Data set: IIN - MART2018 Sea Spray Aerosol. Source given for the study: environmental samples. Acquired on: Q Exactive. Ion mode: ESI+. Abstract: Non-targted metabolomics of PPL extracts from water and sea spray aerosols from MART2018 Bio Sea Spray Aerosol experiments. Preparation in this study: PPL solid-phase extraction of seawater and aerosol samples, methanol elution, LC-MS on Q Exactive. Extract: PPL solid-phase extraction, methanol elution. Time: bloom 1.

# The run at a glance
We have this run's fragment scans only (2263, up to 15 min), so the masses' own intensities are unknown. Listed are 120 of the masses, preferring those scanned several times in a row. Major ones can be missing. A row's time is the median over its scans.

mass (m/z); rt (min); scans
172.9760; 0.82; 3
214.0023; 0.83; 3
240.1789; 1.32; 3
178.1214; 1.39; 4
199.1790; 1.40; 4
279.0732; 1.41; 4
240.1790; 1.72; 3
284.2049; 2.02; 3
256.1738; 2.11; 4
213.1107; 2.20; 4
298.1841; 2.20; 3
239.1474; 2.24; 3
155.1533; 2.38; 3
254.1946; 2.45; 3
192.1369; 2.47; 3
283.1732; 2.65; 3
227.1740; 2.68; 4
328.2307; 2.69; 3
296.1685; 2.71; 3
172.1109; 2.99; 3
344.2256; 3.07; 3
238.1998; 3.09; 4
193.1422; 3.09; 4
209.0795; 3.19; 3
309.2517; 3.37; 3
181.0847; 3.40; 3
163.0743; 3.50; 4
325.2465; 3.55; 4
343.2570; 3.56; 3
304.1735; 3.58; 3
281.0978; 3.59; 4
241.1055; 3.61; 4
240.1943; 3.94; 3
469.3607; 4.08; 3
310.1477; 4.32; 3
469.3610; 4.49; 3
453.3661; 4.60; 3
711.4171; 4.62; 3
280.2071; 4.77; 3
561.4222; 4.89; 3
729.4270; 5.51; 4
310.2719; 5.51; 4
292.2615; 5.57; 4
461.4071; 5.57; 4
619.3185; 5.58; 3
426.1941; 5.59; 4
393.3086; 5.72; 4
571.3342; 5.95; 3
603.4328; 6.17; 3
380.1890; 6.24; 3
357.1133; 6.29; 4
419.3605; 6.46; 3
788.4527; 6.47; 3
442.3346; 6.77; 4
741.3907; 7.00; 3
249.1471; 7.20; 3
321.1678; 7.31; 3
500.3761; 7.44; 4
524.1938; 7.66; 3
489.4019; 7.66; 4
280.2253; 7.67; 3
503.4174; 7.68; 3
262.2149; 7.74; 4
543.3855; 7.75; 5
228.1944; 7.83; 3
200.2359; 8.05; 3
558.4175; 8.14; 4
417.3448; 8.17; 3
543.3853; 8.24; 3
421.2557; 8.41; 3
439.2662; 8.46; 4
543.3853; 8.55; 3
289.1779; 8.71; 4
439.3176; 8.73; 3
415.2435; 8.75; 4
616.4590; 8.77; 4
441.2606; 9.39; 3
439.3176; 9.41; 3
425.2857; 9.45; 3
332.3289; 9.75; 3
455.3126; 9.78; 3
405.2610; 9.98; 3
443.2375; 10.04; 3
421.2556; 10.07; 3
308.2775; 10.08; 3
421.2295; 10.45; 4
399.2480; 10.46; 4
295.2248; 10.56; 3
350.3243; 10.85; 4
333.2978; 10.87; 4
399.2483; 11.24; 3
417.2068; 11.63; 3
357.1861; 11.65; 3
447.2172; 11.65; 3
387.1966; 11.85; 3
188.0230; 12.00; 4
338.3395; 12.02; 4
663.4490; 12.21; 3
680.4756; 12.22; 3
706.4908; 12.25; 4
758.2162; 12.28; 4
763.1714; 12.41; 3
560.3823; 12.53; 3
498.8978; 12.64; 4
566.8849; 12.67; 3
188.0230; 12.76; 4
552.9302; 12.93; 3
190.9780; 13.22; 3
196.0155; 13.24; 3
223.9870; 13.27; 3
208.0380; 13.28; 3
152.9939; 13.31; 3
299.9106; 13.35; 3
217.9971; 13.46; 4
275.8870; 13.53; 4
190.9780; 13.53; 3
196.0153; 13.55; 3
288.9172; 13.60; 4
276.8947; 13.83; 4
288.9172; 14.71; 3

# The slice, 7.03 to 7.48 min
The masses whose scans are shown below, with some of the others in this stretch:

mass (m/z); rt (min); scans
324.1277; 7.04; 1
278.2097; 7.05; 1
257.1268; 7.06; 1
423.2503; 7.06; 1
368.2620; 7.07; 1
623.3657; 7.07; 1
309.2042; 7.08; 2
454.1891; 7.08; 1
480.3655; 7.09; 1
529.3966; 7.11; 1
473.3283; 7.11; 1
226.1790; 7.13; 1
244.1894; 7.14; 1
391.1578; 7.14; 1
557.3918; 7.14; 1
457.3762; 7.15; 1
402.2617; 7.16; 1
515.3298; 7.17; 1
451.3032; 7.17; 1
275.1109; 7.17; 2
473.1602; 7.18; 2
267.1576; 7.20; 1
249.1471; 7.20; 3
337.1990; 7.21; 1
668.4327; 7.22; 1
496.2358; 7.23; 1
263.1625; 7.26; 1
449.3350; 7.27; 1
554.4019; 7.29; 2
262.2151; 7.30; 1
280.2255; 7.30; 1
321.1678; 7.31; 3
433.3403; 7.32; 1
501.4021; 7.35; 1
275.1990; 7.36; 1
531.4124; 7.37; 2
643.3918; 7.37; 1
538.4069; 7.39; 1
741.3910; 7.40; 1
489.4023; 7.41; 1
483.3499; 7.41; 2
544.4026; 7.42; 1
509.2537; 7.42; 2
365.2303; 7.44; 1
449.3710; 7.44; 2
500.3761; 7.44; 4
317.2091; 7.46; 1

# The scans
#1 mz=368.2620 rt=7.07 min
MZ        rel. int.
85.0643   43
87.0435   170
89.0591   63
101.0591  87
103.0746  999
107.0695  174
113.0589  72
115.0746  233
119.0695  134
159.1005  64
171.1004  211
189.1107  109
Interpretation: C17H38NO7+; most likely C17H34O7 as [M+NH4]+. No structure assigned. Class: Organooxygen compounds.

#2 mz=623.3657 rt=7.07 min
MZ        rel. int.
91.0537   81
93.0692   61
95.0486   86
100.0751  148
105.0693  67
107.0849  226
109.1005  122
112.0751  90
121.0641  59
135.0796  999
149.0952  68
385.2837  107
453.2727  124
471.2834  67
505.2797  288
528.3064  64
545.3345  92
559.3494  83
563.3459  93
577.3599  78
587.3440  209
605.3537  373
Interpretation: Best ion formula, uncertain: C36H51N2O7+.

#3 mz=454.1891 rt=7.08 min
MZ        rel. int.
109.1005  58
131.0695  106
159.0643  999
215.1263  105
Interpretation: Best ion formula, uncertain: C18H32NO12+. This ion alone may not settle the call.

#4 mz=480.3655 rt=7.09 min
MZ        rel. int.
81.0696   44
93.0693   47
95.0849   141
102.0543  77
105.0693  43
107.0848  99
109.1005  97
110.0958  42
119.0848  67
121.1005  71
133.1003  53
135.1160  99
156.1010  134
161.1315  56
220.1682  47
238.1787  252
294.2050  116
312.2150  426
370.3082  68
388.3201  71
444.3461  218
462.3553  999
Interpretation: Composition C28H50NO5+; not identified further.

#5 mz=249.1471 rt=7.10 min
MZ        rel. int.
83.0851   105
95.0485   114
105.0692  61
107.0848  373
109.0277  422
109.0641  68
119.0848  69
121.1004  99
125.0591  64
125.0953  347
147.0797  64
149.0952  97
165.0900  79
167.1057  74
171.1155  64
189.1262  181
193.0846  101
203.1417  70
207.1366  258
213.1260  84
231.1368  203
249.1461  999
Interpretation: Composition C15H21O3+; not identified further.

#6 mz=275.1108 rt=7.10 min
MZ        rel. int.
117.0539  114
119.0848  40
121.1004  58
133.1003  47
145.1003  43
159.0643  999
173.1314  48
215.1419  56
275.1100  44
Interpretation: Best ion formula, uncertain: C12H19O7+.
Chance of each structure for C12H18O7 [M+H]+:
- 0.25 2,3-diacetyloxypropyl 4-oxopentanoate, CC(=O)CCC(=O)OCC(COC(C)=O)OC(C)=O
- 0.09 CC(=O)CCC(=O)OC(COC(C)=O)COC(C)=O (in silico)
- 0.66 something else

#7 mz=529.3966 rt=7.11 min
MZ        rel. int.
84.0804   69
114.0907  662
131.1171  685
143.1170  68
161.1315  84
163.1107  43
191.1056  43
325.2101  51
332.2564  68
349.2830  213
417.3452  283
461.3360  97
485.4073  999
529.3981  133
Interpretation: Composition C32H53N2O4+; not identified further.

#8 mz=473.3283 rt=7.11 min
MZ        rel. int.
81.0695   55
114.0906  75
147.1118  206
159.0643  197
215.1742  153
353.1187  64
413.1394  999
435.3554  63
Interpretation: By mass alone: 159.0643 C7H11O4+, 147.1118 C6H15N2O2+, 114.0906 C6H12NO+, 81.0695 C6H9+.

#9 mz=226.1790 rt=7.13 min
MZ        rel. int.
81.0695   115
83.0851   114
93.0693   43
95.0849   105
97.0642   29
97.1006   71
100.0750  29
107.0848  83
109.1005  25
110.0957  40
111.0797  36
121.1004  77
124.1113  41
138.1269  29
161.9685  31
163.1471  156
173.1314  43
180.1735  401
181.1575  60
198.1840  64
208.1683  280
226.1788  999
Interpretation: Level 3: related to the [M+H-H2O]+ ion of Brassylic acid, O=C(O)CCCCCCCCCCCC(=O)O, with +HN -O (-0.9840 Da). That gives C13H24NO2+. The scaffold is a hypothesis.

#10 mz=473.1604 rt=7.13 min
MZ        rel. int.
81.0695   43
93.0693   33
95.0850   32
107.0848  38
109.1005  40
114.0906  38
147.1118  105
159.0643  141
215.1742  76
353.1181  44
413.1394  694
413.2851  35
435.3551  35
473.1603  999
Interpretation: Mass differences fit C2H4O2 to 413.1394. By mass alone: 159.0643 C7H11O4+, 147.1118 C6H15N2O2+, 114.0906 C6H12NO+, 109.1005 C8H13+, 81.0695 C6H9+.

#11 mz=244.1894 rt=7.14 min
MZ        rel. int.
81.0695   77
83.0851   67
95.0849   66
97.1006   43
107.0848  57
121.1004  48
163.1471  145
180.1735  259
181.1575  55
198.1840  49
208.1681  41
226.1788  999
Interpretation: C13H26NO3+; most likely C13H25NO3 as [M+H]+. No structure assigned. Class: Fatty Acyls.
Chance of each structure for C13H25NO3 [M+H]+:
- 0.21 13-amino-13-oxotridecanoic acid, NC(=O)CCCCCCCCCCCC(=O)O (in silico)
- 0.79 something else

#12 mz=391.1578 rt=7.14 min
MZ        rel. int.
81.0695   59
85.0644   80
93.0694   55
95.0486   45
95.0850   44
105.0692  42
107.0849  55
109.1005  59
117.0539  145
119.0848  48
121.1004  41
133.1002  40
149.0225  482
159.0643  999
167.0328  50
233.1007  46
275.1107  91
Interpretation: Tentative formulas, best first: C17H27O10+, score 0.67. If right, neutral C17H26O10, [M+H]+. By mass alone: 159.0643 C7H11O4+, 117.0539 C5H9O3+, 109.1005 C8H13+, 85.0644 C5H9O+, 81.0695 C6H9+.

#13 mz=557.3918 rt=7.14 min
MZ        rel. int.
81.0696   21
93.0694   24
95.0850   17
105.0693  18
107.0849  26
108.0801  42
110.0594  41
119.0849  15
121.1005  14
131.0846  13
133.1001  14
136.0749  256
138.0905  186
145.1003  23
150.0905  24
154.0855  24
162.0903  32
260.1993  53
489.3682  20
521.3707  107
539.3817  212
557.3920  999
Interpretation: Composition C33H53N2O5+; not identified further.

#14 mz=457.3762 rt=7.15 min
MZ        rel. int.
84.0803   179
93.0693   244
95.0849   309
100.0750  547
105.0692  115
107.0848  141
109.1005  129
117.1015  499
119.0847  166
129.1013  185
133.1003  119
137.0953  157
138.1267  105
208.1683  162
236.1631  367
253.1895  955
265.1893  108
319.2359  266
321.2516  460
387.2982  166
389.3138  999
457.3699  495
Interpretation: C29H49N2O2+; most likely C29H48N2O2 as [M+H]+. No structure assigned.

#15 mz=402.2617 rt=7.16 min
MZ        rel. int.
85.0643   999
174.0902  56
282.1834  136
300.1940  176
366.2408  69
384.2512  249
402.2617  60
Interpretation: C24H36NO4+; most likely C24H35NO4 as [M+H]+. No structure assigned.

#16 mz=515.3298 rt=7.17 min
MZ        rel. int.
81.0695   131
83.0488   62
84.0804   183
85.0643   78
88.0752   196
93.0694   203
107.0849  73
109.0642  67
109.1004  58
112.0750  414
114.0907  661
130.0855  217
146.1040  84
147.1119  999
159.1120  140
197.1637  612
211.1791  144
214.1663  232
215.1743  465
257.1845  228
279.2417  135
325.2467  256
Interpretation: Tentative formulas, best first: C26H47N2O8+, score 0.25; C27H51N2O3S2+, score 0.20. By mass alone: 147.1119 C6H15N2O2+, 130.0855 C6H12NO2+, 114.0907 C6H12NO+, 112.0750 C6H10NO+, 93.0694 C7H9+.

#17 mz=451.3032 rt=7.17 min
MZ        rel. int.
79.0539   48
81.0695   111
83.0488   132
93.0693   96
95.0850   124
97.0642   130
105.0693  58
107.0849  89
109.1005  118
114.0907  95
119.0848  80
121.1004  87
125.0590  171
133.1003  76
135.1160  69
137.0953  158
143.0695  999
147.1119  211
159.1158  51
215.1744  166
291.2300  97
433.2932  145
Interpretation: C26H43O6+; most likely C26H42O6 as [M+H]+. No structure assigned.

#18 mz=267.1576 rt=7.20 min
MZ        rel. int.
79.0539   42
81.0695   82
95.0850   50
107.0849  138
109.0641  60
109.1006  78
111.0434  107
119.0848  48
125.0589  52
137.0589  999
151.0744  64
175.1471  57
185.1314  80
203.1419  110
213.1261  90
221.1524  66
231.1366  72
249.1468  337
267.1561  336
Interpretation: Composition C15H23O4+; not identified further.

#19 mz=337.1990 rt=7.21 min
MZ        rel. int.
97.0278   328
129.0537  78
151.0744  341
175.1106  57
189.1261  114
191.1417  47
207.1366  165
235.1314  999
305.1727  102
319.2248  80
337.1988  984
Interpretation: C19H29O5+; most likely C19H28O5 as [M+H]+. No structure assigned.

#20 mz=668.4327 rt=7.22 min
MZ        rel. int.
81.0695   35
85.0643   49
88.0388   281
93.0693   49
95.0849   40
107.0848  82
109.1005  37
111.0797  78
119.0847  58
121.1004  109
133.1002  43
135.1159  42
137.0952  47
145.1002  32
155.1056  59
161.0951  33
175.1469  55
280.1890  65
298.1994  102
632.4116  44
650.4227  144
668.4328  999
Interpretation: Composition C36H62NO10+; not identified further.

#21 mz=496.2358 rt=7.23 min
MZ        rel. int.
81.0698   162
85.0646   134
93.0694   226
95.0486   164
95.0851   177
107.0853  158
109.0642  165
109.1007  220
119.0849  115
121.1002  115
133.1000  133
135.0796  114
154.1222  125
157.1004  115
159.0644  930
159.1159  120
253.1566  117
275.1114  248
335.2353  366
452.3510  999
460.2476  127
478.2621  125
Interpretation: C21H38NO12+; most likely C21H34O12 as [M+NH4]+. No structure assigned.

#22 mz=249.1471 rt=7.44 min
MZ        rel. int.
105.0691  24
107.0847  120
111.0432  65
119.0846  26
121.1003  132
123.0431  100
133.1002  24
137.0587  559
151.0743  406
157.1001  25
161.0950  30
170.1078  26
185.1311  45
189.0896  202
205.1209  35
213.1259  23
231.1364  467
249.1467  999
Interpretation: C15H21O3+; most likely C15H20O3 as [M+H]+. No structure assigned.

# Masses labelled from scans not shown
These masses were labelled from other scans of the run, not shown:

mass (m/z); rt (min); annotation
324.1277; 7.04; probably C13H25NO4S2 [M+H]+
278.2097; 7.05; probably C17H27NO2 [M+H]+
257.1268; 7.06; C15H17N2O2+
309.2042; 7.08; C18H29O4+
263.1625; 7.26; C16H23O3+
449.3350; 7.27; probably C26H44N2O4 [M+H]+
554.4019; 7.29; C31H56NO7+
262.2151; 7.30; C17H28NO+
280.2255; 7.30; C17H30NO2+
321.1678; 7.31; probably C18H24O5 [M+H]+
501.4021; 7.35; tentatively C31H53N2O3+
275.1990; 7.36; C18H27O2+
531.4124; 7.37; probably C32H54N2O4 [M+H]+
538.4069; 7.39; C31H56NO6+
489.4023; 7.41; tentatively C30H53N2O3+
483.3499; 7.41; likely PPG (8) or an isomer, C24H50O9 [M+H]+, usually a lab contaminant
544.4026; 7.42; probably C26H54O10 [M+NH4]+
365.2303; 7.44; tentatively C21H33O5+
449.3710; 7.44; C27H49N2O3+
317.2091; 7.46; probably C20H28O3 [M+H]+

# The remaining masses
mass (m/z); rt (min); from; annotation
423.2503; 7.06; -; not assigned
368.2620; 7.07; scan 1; probably C17H34O7 [M+NH4]+
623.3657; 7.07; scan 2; tentatively C36H51N2O7+
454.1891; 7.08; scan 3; tentatively C18H32NO12+
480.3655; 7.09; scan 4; C28H50NO5+
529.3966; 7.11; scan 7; C32H53N2O4+
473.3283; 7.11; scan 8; not assigned
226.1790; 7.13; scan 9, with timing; probably [M+H-H2O]+ of the molecule that gives 244.1894 (C13H25NO3)
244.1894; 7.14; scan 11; probably C13H25NO3 [M+H]+
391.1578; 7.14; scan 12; not assigned
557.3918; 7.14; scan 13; C33H53N2O5+
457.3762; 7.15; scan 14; probably C29H48N2O2 [M+H]+
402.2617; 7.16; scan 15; probably C24H35NO4 [M+H]+
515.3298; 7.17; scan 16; not assigned
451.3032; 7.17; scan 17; probably C26H42O6 [M+H]+
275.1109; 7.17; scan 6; tentatively C12H19O7+
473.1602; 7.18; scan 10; not assigned
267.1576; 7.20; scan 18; C15H23O4+
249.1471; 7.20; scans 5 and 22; probably C15H20O3 [M+H]+
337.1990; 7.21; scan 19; probably C19H28O5 [M+H]+
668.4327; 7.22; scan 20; C36H62NO10+
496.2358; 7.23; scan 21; probably C21H34O12 [M+NH4]+
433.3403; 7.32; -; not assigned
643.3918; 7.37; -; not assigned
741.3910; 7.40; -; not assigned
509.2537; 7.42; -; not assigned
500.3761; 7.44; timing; probably [M+NH4]+ of the molecule that gives 483.3499 (likely PPG (8) or an isomer), usually a lab contaminant

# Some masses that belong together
- At 7.14 min, 2 masses probably come from one molecule, C13H25NO3: 244.1894 [M+H]+ and 226.1790 [M+H-H2O]+.
- At 7.41 min, 2 masses probably come from one molecule, likely PPG (8) or an isomer (C24H50O9), usually a lab contaminant: 483.3499 [M+H]+ and 500.3761 [M+NH4]+.